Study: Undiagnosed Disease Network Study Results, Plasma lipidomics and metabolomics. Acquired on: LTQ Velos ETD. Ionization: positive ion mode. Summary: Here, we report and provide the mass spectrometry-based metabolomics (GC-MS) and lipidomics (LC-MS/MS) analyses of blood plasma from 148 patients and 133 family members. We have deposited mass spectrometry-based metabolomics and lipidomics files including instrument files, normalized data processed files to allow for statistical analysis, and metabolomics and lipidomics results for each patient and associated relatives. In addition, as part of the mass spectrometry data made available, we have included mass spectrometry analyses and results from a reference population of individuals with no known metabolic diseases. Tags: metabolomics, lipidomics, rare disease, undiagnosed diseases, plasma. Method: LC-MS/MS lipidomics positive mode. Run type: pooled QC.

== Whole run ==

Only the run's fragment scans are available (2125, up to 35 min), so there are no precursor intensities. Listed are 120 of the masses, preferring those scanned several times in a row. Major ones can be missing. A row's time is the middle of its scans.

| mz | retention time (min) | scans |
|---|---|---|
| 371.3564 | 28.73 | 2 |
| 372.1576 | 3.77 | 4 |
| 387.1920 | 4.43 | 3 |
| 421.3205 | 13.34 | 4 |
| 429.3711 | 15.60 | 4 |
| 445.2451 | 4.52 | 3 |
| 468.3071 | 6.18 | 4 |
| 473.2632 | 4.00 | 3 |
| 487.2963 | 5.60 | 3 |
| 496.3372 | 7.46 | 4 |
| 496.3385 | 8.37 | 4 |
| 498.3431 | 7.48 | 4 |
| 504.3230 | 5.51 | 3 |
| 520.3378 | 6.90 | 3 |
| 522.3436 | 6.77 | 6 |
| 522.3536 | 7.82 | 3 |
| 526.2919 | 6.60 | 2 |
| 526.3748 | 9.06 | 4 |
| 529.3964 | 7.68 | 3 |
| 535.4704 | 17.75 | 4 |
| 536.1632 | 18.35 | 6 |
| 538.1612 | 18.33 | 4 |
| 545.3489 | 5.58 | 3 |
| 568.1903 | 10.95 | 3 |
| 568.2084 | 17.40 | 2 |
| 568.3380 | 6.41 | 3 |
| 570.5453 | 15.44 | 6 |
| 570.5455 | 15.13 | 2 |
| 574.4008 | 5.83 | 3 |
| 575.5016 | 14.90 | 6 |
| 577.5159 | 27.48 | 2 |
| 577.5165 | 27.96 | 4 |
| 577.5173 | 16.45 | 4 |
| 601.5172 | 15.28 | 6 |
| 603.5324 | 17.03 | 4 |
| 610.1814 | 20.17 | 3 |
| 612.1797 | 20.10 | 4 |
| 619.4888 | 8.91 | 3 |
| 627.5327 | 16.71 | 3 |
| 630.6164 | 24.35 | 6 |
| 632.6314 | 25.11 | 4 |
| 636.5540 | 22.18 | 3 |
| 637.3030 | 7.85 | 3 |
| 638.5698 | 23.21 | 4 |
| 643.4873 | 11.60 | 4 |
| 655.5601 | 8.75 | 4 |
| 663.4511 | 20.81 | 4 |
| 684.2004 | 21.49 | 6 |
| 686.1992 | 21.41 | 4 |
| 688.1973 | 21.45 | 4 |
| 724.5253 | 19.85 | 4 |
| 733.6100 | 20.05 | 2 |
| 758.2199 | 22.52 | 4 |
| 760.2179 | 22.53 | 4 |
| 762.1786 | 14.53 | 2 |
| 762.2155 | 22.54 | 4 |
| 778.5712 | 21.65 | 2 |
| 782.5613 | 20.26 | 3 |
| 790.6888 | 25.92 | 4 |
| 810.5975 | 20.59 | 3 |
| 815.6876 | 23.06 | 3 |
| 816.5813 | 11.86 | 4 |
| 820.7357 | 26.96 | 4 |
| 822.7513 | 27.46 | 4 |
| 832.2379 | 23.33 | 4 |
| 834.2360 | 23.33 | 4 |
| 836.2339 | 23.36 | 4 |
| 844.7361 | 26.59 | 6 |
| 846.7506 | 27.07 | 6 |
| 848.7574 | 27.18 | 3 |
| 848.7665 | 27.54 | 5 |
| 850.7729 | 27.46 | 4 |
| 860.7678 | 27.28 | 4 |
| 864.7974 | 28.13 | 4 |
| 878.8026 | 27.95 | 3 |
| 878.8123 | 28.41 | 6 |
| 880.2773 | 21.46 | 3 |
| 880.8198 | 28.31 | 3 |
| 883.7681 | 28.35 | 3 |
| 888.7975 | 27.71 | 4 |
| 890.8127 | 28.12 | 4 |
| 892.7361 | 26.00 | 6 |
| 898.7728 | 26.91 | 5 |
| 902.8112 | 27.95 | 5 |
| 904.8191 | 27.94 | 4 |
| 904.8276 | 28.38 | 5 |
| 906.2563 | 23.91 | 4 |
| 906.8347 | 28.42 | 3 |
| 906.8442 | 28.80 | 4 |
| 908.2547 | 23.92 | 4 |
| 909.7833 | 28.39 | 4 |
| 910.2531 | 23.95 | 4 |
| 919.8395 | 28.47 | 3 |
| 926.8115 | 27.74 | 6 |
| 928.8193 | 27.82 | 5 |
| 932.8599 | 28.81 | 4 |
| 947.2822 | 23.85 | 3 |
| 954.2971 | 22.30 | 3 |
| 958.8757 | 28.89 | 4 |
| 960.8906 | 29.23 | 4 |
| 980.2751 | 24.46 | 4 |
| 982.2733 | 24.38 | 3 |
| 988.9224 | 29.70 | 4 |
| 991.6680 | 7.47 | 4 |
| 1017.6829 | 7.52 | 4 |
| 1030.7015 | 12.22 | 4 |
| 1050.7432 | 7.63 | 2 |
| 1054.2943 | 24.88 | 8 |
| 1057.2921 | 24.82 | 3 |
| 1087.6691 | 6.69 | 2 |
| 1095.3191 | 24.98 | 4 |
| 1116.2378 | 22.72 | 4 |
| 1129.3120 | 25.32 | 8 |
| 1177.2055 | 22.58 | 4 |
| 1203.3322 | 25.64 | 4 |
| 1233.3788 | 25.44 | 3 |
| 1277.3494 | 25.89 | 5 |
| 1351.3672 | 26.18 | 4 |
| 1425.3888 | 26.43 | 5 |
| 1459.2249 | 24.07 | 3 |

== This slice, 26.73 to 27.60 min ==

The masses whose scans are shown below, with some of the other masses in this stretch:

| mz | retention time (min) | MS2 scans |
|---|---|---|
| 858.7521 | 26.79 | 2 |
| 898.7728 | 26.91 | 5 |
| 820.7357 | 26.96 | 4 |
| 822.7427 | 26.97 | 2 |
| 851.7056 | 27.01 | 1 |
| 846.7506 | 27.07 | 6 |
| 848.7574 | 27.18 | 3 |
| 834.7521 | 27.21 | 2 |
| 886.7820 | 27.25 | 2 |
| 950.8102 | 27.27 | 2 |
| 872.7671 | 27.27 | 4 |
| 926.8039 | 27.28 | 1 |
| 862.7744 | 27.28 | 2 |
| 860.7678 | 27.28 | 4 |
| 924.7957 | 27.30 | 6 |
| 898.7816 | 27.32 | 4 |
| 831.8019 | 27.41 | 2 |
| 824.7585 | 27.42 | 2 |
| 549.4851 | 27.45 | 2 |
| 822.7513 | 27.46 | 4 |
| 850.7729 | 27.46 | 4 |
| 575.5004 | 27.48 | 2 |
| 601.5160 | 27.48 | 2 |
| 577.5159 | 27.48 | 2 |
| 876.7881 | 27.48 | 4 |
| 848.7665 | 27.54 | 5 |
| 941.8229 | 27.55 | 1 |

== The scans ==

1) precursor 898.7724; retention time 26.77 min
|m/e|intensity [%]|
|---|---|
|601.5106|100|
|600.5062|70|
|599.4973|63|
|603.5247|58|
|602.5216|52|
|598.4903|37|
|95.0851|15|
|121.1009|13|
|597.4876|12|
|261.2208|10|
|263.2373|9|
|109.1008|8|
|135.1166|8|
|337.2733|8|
Composition C57H102NO6+; not identified further. The selected precursor is its M+2 isotope peak.

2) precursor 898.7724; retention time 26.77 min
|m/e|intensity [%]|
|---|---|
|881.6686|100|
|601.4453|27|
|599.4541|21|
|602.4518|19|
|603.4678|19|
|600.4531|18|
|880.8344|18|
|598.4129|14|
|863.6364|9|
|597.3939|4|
Ion formula probably C57H102NO6+. The selected precursor is its M+2 isotope peak.

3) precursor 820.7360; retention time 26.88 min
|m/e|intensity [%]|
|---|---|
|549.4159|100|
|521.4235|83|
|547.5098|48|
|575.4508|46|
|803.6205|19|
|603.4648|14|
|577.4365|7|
Ion formula probably C51H98NO6+. Some main peaks are unassigned, so the spectrum may be mixed.

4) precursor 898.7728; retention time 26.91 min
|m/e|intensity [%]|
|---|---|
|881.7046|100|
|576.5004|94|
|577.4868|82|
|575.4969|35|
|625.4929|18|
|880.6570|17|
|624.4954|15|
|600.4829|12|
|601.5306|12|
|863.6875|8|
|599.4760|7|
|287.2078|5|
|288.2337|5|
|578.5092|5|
Ion formula probably C57H102NO6+. The selected precursor is its M+2 isotope peak.

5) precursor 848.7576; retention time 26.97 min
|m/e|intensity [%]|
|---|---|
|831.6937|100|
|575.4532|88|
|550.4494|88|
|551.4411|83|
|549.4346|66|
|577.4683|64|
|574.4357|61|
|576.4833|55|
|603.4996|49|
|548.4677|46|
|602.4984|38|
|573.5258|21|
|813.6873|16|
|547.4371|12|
Ion formula probably C53H100NO6+. The selected precursor is its M+2 isotope peak.

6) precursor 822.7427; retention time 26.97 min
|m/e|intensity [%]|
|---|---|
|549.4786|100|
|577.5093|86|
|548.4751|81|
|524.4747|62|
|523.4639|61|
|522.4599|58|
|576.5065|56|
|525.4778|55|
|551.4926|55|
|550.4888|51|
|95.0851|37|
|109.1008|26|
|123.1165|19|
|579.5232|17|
Ion formula probably C51H98NO6+. The selected precursor is its M+2 isotope peak.

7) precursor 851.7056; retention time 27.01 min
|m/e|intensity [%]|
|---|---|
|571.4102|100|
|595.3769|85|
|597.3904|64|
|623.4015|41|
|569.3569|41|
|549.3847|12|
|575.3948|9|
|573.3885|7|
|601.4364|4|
Composition C53H96NaO6+; not identified further. A better scan would help confirm this. Some main peaks are unassigned, so the spectrum may be mixed.

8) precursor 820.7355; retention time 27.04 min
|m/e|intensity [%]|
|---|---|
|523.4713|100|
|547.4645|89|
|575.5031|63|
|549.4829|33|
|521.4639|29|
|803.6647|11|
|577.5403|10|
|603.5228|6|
Ion C51H98NO6+, likely [M+NH4]+ of C51H94O6; structure open. A better scan would help confirm this. Confidence 0.76.

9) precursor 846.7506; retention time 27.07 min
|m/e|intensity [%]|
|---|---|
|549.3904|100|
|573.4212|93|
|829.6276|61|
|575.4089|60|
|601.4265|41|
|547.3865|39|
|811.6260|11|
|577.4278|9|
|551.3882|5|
Ion formula probably C53H100NO6+. A better scan would help confirm this. Some main peaks are unassigned, so the spectrum may be mixed.

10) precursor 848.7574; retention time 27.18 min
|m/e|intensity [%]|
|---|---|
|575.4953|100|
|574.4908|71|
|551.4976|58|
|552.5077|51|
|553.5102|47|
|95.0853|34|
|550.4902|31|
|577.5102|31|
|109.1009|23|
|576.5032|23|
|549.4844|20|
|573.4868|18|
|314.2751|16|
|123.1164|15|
Composition C53H100NO6+; not identified further. The selected precursor is its M+2 isotope peak.

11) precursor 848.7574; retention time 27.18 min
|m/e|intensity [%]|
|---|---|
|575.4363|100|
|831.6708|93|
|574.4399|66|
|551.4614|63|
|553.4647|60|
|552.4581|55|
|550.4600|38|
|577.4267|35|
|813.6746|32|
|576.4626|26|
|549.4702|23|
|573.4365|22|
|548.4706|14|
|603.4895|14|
Ion formula probably C53H100NO6+. The selected precursor is its M+2 isotope peak.

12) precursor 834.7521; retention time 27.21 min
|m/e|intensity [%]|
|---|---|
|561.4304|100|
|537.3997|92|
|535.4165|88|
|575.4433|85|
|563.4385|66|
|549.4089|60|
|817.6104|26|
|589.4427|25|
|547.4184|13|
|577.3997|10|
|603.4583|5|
Composition C52H100NO6+; not identified further. A better scan would help confirm this. Some main peaks are unassigned, so the spectrum may be mixed.

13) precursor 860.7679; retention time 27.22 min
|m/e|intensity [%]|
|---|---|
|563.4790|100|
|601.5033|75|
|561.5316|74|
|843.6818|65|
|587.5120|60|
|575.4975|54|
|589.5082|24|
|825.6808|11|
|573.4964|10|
Composition C54H102NO6+; not identified further.

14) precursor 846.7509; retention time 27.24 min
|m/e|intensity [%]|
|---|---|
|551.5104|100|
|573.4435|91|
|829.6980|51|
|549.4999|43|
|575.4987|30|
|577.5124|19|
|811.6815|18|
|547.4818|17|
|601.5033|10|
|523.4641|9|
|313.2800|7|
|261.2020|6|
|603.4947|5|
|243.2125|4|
Composition C53H100NO6+; not identified further.

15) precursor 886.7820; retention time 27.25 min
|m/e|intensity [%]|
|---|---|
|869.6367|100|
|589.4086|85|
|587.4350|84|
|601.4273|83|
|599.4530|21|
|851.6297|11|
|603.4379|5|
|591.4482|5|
Ion formula probably C56H104NO6+. Some main peaks are unassigned, so the spectrum may be mixed.

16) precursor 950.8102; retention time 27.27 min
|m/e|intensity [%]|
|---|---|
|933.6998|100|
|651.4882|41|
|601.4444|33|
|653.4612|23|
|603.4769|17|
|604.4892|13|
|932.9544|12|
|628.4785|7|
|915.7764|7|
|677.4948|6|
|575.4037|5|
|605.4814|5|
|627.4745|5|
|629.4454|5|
Ion formula probably C61H108NO6+. Some main peaks are unassigned, so the spectrum may be mixed.

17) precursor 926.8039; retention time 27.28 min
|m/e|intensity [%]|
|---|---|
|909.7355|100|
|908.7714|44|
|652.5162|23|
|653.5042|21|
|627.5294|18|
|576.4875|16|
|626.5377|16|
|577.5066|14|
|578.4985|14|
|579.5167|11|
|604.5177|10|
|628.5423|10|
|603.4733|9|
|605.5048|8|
Ion formula probably C59H106NO6+. The selected precursor is its M+2 isotope peak.

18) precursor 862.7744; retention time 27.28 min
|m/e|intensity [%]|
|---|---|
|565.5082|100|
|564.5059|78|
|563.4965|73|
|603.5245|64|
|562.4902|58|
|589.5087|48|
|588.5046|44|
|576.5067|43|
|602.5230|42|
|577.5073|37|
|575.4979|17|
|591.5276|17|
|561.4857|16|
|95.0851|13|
Ion formula probably C54H102NO6+. The selected precursor is its M+2 isotope peak. Confidence 0.63.

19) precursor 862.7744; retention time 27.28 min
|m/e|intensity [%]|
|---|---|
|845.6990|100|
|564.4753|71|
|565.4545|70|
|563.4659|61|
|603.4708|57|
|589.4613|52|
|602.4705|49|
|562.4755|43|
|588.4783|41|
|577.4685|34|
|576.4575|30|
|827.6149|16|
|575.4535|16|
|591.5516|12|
Ion formula probably C54H102NO6+. The selected precursor is its M+2 isotope peak.

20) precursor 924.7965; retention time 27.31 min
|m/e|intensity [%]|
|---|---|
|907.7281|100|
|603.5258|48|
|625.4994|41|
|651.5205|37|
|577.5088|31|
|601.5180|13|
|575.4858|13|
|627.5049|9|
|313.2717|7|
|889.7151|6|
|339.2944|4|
Assigned ions: 601.5180 C39H69O4+, 313.2717 C19H37O3+. Ion formula probably C59H106NO6+. Some main peaks are unassigned, so the spectrum may be mixed.

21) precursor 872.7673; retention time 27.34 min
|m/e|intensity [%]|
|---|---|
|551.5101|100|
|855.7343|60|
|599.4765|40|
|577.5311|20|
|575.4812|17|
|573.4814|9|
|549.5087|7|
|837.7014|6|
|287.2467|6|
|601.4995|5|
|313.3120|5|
Composition C55H102NO6+; not identified further.

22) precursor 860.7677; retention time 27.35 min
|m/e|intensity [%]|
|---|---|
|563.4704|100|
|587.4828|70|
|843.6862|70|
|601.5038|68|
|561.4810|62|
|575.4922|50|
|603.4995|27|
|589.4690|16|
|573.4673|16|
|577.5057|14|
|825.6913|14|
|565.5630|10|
Composition C54H102NO6+; not identified further. A better scan would help confirm this.

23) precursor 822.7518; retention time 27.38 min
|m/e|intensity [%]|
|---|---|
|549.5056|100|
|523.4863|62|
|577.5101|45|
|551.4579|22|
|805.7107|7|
Ion formula probably C51H100NO6+. A better scan would help confirm this.

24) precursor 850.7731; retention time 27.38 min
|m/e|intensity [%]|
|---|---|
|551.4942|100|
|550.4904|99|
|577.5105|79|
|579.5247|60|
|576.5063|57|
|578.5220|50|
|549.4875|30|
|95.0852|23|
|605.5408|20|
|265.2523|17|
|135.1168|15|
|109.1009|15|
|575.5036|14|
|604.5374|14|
Composition C53H102NO6+; not identified further. The selected precursor is its M+2 isotope peak.

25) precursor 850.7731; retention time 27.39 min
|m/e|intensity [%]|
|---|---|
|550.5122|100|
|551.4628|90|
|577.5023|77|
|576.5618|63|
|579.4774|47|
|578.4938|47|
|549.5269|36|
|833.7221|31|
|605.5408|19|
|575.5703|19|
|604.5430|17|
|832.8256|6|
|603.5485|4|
Ion formula probably C53H102NO6+. The selected precursor is its M+2 isotope peak.

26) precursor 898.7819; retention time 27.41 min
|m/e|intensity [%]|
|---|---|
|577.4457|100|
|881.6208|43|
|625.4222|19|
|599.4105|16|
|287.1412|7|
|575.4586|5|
Fragment formulas: 577.4457 C35H61O6+, 287.1412 C21H19O+. Ion formula probably C57H104NO6+.

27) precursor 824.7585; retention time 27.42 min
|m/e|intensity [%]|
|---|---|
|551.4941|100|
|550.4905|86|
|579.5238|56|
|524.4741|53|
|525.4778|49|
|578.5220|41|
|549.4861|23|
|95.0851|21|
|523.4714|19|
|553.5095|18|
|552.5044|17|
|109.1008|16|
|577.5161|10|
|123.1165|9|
Fragments with one fitting formula: 123.1165 C9H15+, 109.1008 C8H13+, 95.0851 C7H11+.

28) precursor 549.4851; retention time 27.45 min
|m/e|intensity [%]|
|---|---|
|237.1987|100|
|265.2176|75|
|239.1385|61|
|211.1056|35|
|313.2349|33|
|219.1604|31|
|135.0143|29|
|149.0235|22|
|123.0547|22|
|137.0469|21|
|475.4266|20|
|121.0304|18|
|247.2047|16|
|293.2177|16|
Composition C35H65O4+; not identified further. A better scan would help confirm this.

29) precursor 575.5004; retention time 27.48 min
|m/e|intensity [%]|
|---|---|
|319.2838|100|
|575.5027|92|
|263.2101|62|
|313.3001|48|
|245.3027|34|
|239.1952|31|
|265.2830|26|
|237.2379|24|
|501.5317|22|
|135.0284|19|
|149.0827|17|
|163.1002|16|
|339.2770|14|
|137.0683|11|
Composition C37H67O4+; not identified further. A better scan would help confirm this. Some main peaks are unassigned, so the spectrum may be mixed.

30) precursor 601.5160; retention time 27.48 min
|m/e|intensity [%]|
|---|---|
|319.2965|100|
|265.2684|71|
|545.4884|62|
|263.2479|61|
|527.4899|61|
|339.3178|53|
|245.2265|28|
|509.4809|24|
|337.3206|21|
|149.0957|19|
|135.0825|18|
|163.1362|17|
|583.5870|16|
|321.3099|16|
Ion formula probably C39H69O4+. A better scan would help confirm this. Some main peaks are unassigned, so the spectrum may be mixed.

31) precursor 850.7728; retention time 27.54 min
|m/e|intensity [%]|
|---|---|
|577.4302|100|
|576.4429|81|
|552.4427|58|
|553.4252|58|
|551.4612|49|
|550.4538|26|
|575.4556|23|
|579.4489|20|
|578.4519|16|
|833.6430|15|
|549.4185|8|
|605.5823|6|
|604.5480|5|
Ion formula probably C53H102NO6+. The selected precursor is its M+2 isotope peak.

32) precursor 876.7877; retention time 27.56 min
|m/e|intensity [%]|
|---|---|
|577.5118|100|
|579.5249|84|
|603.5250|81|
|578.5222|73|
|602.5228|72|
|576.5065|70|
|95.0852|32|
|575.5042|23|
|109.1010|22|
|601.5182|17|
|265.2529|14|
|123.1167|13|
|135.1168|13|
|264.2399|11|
Ion formula probably C55H104NO6+. The selected precursor is its M+2 isotope peak.

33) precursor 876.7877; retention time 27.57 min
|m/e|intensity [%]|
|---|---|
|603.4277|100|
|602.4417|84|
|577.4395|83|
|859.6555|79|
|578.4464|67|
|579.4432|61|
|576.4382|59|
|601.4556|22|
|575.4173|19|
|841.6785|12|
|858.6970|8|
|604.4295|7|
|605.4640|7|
Ion formula probably C55H104NO6+. The selected precursor is its M+2 isotope peak.

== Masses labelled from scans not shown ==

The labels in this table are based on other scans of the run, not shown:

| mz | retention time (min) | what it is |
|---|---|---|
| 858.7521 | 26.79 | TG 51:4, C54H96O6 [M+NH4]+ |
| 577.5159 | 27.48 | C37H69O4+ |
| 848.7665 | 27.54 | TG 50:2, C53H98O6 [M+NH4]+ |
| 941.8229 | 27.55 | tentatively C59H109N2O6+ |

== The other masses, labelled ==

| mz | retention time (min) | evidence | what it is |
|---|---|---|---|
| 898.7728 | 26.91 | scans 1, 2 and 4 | perhaps an isotope peak of C57H102NO6+ |
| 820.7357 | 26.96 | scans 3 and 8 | probably C51H94O6 [M+NH4]+ |
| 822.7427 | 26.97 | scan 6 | perhaps an isotope peak of C51H98NO6+ |
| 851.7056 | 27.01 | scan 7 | probably C53H96NaO6+ (the spectrum may be mixed) |
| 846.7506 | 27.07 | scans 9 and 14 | tentatively C53H100NO6+ (the spectrum may be mixed) |
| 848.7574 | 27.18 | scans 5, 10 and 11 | perhaps an isotope peak of C53H100NO6+ |
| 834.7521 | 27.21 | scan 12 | probably C52H100NO6+ (the spectrum may be mixed) |
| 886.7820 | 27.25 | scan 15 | tentatively C56H104NO6+ (the spectrum may be mixed) |
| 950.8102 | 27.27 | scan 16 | tentatively C61H108NO6+ (the spectrum may be mixed) |
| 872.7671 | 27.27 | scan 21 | probably C55H102NO6+ |
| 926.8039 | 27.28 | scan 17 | perhaps an isotope peak of C59H106NO6+ |
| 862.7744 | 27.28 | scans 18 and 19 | perhaps an isotope peak of C54H102NO6+ |
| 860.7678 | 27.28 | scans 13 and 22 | probably C54H102NO6+ |
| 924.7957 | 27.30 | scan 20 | tentatively C59H106NO6+ (the spectrum may be mixed) |
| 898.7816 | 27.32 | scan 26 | tentatively C57H104NO6+ |
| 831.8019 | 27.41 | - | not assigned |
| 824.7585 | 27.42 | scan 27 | not assigned |
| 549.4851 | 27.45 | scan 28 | probably C35H65O4+ |
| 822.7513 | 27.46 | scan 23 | tentatively C51H100NO6+ |
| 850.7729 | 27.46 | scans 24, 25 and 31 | perhaps an isotope peak of C53H102NO6+ |
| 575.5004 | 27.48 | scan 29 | probably C37H67O4+ (the spectrum may be mixed) |
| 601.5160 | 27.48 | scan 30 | tentatively C39H69O4+ (the spectrum may be mixed) |
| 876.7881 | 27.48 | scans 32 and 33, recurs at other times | perhaps an isotope peak of C55H104NO6+ (perhaps background, or a peak's tail) |